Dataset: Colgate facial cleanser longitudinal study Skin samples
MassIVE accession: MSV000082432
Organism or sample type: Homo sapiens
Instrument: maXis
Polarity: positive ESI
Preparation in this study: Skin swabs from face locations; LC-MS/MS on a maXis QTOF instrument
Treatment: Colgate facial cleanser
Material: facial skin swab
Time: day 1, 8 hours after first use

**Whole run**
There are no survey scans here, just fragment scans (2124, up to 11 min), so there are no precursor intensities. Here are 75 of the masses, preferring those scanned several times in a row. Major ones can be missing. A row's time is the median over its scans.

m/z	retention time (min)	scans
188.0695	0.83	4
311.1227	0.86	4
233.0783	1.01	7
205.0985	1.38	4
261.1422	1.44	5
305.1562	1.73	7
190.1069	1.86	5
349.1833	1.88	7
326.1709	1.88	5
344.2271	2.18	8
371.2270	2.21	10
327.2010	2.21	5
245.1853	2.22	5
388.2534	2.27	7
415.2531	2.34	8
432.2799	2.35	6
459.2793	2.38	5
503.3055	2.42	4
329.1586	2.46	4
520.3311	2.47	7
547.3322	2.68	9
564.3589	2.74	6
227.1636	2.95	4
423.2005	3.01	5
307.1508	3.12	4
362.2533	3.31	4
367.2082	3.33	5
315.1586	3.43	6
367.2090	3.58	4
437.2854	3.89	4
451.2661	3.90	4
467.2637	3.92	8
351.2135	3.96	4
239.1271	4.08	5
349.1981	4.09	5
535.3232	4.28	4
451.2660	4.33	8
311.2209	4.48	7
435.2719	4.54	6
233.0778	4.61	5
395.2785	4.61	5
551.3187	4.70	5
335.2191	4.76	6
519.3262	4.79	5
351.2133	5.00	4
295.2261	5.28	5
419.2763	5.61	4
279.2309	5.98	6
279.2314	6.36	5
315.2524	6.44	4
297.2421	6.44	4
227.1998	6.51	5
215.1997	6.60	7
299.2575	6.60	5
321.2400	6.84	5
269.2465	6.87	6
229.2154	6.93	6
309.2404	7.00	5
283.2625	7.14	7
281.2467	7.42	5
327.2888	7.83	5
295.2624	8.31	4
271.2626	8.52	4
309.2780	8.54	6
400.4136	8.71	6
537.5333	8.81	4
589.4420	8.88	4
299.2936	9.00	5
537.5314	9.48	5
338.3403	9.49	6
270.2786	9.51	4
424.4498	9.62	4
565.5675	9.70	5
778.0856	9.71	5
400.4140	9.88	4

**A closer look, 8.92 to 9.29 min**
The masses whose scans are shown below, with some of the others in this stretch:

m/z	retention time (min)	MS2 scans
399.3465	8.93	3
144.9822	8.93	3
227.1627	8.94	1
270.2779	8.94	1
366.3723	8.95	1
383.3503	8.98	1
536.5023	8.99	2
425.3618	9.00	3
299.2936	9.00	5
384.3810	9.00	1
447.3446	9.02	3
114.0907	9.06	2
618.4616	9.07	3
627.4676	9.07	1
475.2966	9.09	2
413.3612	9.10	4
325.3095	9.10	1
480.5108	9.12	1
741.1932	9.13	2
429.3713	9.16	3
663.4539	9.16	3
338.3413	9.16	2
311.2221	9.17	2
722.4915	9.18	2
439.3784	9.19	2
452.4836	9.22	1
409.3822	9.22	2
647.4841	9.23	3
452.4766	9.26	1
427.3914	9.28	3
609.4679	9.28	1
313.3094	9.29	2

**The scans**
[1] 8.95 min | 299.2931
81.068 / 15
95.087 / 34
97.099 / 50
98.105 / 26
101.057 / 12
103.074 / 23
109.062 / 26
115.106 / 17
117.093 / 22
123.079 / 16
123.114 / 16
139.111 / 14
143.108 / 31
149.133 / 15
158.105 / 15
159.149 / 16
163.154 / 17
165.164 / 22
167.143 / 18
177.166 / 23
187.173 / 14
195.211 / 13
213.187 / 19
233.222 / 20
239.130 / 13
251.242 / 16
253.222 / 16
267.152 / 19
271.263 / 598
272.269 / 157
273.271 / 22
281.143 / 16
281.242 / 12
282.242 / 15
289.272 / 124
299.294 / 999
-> C19H39O2+; most likely C19H38O2 as [M+H]+. No structure assigned. Confidence 0.81.
Peak assignments:
- m/z 95.087 C7H11+
- m/z 271.263 C17H35O2+ (C2H4 lost)
- m/z 299.294 precursor
Chance of each structure for C19H38O2 [M+H]+:
- Ethyl heptadecanoate, CCCCCCCCCCCCCCCCC(=O)OCC (20%)
- Methyl stearate, CCCCCCCCCCCCCCCCCC(=O)OC (3%)
- other (77%)

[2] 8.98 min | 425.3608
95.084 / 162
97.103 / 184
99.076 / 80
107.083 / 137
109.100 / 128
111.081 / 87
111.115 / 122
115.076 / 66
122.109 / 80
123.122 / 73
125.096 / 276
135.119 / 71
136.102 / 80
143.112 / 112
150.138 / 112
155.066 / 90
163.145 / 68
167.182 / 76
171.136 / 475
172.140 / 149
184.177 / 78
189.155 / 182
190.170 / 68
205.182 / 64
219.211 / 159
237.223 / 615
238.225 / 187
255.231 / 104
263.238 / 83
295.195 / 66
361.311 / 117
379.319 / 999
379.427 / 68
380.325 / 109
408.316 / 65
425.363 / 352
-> Ion formula probably C26H49O4+. Confidence 0.60.
Peak assignments:
- m/z 95.084 C7H11+
- m/z 109.100 C8H13+
- m/z 111.081 C7H11O+
- m/z 111.115 C8H15+
- m/z 125.096 C8H13O+
- m/z 171.136 C10H19O2+
- m/z 219.211 C16H27+
- m/z 255.231 C16H31O2+
- m/z 263.238 C18H31O+
- m/z 361.311 C24H41O2+
- m/z 379.319 C24H43O3+ (C2H6O lost)
- m/z 425.363 precursor

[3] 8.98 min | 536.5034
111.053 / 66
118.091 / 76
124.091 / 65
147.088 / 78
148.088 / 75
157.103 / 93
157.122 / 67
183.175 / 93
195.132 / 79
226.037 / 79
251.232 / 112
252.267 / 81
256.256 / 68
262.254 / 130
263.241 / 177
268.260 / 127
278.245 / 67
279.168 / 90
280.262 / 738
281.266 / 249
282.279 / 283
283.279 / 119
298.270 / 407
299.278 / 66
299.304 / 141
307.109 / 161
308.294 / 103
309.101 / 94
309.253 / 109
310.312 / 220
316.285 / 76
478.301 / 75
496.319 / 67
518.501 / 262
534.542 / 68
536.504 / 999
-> Likely the lipid Cer 34:2;O2 (C34H65NO3, [M+H]+).

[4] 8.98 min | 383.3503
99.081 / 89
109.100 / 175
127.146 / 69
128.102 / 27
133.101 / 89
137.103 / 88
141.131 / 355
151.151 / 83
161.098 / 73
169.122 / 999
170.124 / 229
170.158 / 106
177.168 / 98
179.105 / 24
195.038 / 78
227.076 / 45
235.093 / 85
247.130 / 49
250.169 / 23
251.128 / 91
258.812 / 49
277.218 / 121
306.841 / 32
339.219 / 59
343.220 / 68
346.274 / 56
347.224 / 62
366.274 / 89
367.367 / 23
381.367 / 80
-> Ion formula probably C24H47O3+. This scan alone may not settle the call. Confidence 0.72.
Peak assignments:
- m/z 99.081 C6H11O+
- m/z 109.100 C8H13+
- m/z 133.101 C10H13+
- m/z 169.122 C10H17O2+

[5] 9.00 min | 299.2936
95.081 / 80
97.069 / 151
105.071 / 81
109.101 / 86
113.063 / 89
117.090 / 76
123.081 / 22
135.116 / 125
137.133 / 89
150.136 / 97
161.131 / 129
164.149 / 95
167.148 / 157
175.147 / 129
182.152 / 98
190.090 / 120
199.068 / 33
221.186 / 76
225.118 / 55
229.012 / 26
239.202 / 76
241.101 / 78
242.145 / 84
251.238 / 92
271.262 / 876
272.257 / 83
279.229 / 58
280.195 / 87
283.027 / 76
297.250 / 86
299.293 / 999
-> C19H39O2+; most likely C19H38O2 as [M+H]+. No structure assigned. Confidence 0.81.
Peak assignments:
- m/z 109.101 C8H13+
- m/z 117.090 C6H13O2+
- m/z 135.116 C10H15+
- m/z 137.133 C10H17+
- m/z 251.238 C17H31O+
- m/z 271.262 C17H35O2+ (C2H4 lost)
- m/z 299.293 precursor
Chance of each structure for C19H38O2 [M+H]+:
- Ethyl heptadecanoate, CCCCCCCCCCCCCCCCC(=O)OCC (14%)
- Methyl stearate, CCCCCCCCCCCCCCCCCC(=O)OC (13%)
- other (73%)

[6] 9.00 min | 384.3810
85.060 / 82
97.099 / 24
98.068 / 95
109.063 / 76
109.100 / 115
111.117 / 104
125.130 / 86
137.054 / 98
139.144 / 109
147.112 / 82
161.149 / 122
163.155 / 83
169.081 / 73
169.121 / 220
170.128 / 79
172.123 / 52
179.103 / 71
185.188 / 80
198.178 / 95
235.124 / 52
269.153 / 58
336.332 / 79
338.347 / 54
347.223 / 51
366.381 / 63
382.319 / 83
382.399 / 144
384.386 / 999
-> Low-mass fragments fit 163.155 C6H19N4O+, 147.112 C6H15N2O2+, 111.117 C8H15+.

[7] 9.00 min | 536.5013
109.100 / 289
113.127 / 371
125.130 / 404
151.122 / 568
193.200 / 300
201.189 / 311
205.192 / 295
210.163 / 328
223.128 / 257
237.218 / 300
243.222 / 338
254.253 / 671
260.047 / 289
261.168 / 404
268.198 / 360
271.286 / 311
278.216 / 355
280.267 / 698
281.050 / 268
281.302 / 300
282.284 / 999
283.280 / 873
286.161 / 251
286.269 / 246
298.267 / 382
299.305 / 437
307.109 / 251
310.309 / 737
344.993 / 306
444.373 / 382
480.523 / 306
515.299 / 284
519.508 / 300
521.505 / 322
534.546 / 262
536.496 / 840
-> Low-mass fragments fit 151.122 C9H15N2+, 109.100 C8H13+.

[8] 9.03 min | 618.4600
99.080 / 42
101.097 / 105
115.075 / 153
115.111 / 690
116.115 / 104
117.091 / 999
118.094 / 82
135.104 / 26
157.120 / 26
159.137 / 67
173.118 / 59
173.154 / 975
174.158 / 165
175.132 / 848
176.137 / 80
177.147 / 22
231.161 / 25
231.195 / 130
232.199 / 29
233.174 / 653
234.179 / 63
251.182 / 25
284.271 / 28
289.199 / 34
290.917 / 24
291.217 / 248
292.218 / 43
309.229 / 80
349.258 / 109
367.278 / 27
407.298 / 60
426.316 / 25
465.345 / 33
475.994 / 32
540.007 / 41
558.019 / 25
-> Low-mass fragments fit 173.154 C10H21O2+, 101.097 C6H13O+.

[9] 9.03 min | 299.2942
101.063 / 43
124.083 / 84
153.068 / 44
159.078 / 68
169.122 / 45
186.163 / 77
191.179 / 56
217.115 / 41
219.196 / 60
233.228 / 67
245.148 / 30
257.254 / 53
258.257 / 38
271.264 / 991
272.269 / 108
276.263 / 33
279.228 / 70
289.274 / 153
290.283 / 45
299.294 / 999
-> Likely Ethyl heptadecanoate, CCCCCCCCCCCCCCCCC(=O)OCC or a close isomer (C19H38O2, [M+H]+). Confidence 0.70.
Peak assignments:
- m/z 271.264 C17H35O2+ (C2H4 lost)
- m/z 299.294 precursor

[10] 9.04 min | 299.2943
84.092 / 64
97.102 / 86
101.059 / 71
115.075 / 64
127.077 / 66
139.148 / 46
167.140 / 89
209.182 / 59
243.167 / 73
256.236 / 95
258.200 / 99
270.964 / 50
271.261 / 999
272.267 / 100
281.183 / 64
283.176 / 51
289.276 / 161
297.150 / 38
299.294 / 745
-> C19H39O2+; most likely C19H38O2 as [M+H]+. No structure assigned. Confidence 0.73. Class: Fatty Acyls.
Peak assignments:
- m/z 101.059 C5H9O2+
- m/z 115.075 C6H11O2+
- m/z 139.148 C10H19+
- m/z 271.261 C17H35O2+ (C2H4 lost)
- m/z 299.294 precursor
Chance of each structure for C19H38O2 [M+H]+:
- Ethyl heptadecanoate, CCCCCCCCCCCCCCCCC(=O)OCC (17%)
- other (83%)

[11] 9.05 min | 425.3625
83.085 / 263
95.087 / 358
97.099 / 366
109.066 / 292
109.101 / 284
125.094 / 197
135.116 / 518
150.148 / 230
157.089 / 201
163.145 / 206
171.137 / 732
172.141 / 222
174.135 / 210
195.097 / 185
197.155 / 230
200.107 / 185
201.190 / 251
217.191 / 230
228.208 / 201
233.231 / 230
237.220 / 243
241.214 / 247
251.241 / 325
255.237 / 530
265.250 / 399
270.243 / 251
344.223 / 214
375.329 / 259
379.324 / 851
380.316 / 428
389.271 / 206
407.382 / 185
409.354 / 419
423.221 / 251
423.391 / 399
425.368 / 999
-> Low-mass fragments fit 135.116 C10H15+, 109.101 C8H13+, 83.085 C6H11+.

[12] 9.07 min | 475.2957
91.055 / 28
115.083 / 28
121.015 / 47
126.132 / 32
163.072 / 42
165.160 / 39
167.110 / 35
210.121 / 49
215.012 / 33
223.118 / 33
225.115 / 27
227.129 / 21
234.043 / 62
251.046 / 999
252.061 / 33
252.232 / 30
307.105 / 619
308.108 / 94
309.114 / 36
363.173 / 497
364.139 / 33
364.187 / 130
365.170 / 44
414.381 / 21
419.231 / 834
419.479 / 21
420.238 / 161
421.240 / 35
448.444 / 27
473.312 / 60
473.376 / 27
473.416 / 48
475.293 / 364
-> Tentatively bis(2,4-ditert-butylphenyl) hydrogen phosphate, CC(C)(C)c1ccc(OP(=O)(O)Oc2ccc(C(C)(C)C)cc2C(C)(C)C)c(C(C)(C)C)c1 (C28H43O4P, [M+H]+). This scan alone may not settle the call. Confidence 0.53.
Peak assignments:
- m/z 251.046 C12H12O4P+
- m/z 363.173 C20H28O4P+
- m/z 419.231 C24H36O4P+ (C4H8 lost)
- m/z 475.293 precursor
Chance of each structure for C28H43O4P [M+H]+:
- bis(2,4-ditert-butylphenyl) hydrogen phosphate, CC(C)(C)c1ccc(OP(=O)(O)Oc2ccc(C(C)(C)C)cc2C(C)(C)C)c(C(C)(C)C)c1 (53%)
- bis(3,5-ditert-butylphenyl) hydrogen phosphate, CC(C)(C)c1cc(OP(=O)(O)Oc2cc(C(C)(C)C)cc(C(C)(C)C)c2)cc(C(C)(C)C)c1 (3%)
- other (44%)

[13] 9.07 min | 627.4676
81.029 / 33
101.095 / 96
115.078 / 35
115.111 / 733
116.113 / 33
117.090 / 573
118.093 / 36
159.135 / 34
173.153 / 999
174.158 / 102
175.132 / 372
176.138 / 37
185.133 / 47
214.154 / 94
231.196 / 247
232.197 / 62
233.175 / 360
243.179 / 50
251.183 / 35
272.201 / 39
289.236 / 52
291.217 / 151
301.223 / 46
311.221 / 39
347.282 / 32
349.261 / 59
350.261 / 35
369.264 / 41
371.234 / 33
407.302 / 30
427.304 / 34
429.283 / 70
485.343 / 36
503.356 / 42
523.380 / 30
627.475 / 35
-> Ion formula probably C32H67O11+. Confidence 0.59.
Peak assignments:
- m/z 101.095 C6H13O+
- m/z 115.111 C7H15O+
- m/z 117.090 C6H13O2+
- m/z 173.153 C10H21O2+
- m/z 175.132 C9H19O3+
- m/z 185.133 C14H17+
- m/z 231.196 C13H27O3+
- m/z 233.175 C12H25O4+
- m/z 289.236 C16H33O4+
- m/z 291.217 C15H31O5+

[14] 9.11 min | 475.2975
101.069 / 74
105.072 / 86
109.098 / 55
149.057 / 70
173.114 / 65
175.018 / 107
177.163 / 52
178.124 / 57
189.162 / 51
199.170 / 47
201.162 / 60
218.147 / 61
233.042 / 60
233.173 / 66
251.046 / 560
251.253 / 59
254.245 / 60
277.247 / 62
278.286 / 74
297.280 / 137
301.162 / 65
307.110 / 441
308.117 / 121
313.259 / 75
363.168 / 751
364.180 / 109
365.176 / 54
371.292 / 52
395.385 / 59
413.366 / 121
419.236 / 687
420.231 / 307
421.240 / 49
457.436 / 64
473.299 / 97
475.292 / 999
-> Ion formula probably C28H44O4P+. Confidence 0.61.
Peak assignments:
- m/z 177.163 C13H21+
- m/z 189.162 C14H21+
- m/z 201.162 C15H21+
- m/z 251.046 C12H12O4P+
- m/z 307.110 C16H20O4P+
- m/z 363.168 C20H28O4P+
- m/z 419.236 C24H36O4P+ (C4H8 lost)
- m/z 475.292 precursor
Chance of each structure for C28H43O4P [M+H]+:
- CC(C)(C)CC(C)(C)c1ccc(OP(=O)(O)Oc2ccc(C(C)(C)CC(C)(C)C)cc2)cc1 (9%)
- bis(2,4-ditert-butylphenyl) hydrogen phosphate, CC(C)(C)c1ccc(OP(=O)(O)Oc2ccc(C(C)(C)C)cc2C(C)(C)C)c(C(C)(C)C)c1 (6%)
- 2-hexyldecyl diphenyl phosphate, CCCCCCCCC(CCCCCC)COP(=O)(Oc1ccccc1)Oc1ccccc1 (3%)
- other (82%)

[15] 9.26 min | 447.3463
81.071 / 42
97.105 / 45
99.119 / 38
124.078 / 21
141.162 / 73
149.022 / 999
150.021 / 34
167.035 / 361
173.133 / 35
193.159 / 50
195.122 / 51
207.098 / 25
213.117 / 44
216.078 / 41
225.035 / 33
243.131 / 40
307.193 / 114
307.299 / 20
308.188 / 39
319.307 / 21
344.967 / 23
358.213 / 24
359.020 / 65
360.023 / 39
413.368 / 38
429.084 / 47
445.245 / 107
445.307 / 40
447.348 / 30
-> C28H47O4+; most likely C28H46O4 as [M+H]+. No structure assigned. This scan alone may not settle the call. Confidence 0.84.
Peak assignments:
- m/z 81.071 C6H9+
- m/z 141.162 C10H21+
- m/z 149.022 C8H5O3+
- m/z 193.159 C13H21O+
- m/z 447.348 precursor

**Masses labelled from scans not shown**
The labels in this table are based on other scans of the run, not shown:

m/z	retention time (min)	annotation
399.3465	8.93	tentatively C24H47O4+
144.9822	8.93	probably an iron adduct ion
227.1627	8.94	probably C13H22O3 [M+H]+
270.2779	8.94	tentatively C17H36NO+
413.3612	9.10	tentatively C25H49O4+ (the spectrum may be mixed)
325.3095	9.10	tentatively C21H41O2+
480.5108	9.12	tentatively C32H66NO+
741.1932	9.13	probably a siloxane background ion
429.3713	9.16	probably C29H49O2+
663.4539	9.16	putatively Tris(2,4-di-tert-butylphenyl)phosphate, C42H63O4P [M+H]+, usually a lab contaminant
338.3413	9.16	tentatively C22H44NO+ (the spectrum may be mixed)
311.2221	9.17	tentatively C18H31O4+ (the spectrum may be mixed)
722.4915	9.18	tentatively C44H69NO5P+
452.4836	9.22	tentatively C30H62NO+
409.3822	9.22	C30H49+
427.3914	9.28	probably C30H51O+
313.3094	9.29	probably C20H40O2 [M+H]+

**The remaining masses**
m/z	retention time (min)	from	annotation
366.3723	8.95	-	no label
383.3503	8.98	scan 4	tentatively C24H47O3+
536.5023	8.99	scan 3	likely Cer 34:2;O2, C34H65NO3 [M+H]+
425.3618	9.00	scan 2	tentatively C26H49O4+
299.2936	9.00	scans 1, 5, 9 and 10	likely Ethyl heptadecanoate or an isomer, C19H38O2 [M+H]+
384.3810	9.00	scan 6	no label
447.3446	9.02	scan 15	probably C28H46O4 [M+H]+
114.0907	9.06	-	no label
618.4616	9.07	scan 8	no label
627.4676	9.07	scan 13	tentatively C32H67O11+
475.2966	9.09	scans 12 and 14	tentatively bis(2,4-ditert-butylphenyl) hydrogen phosphate, C28H43O4P [M+H]+, usually a lab contaminant
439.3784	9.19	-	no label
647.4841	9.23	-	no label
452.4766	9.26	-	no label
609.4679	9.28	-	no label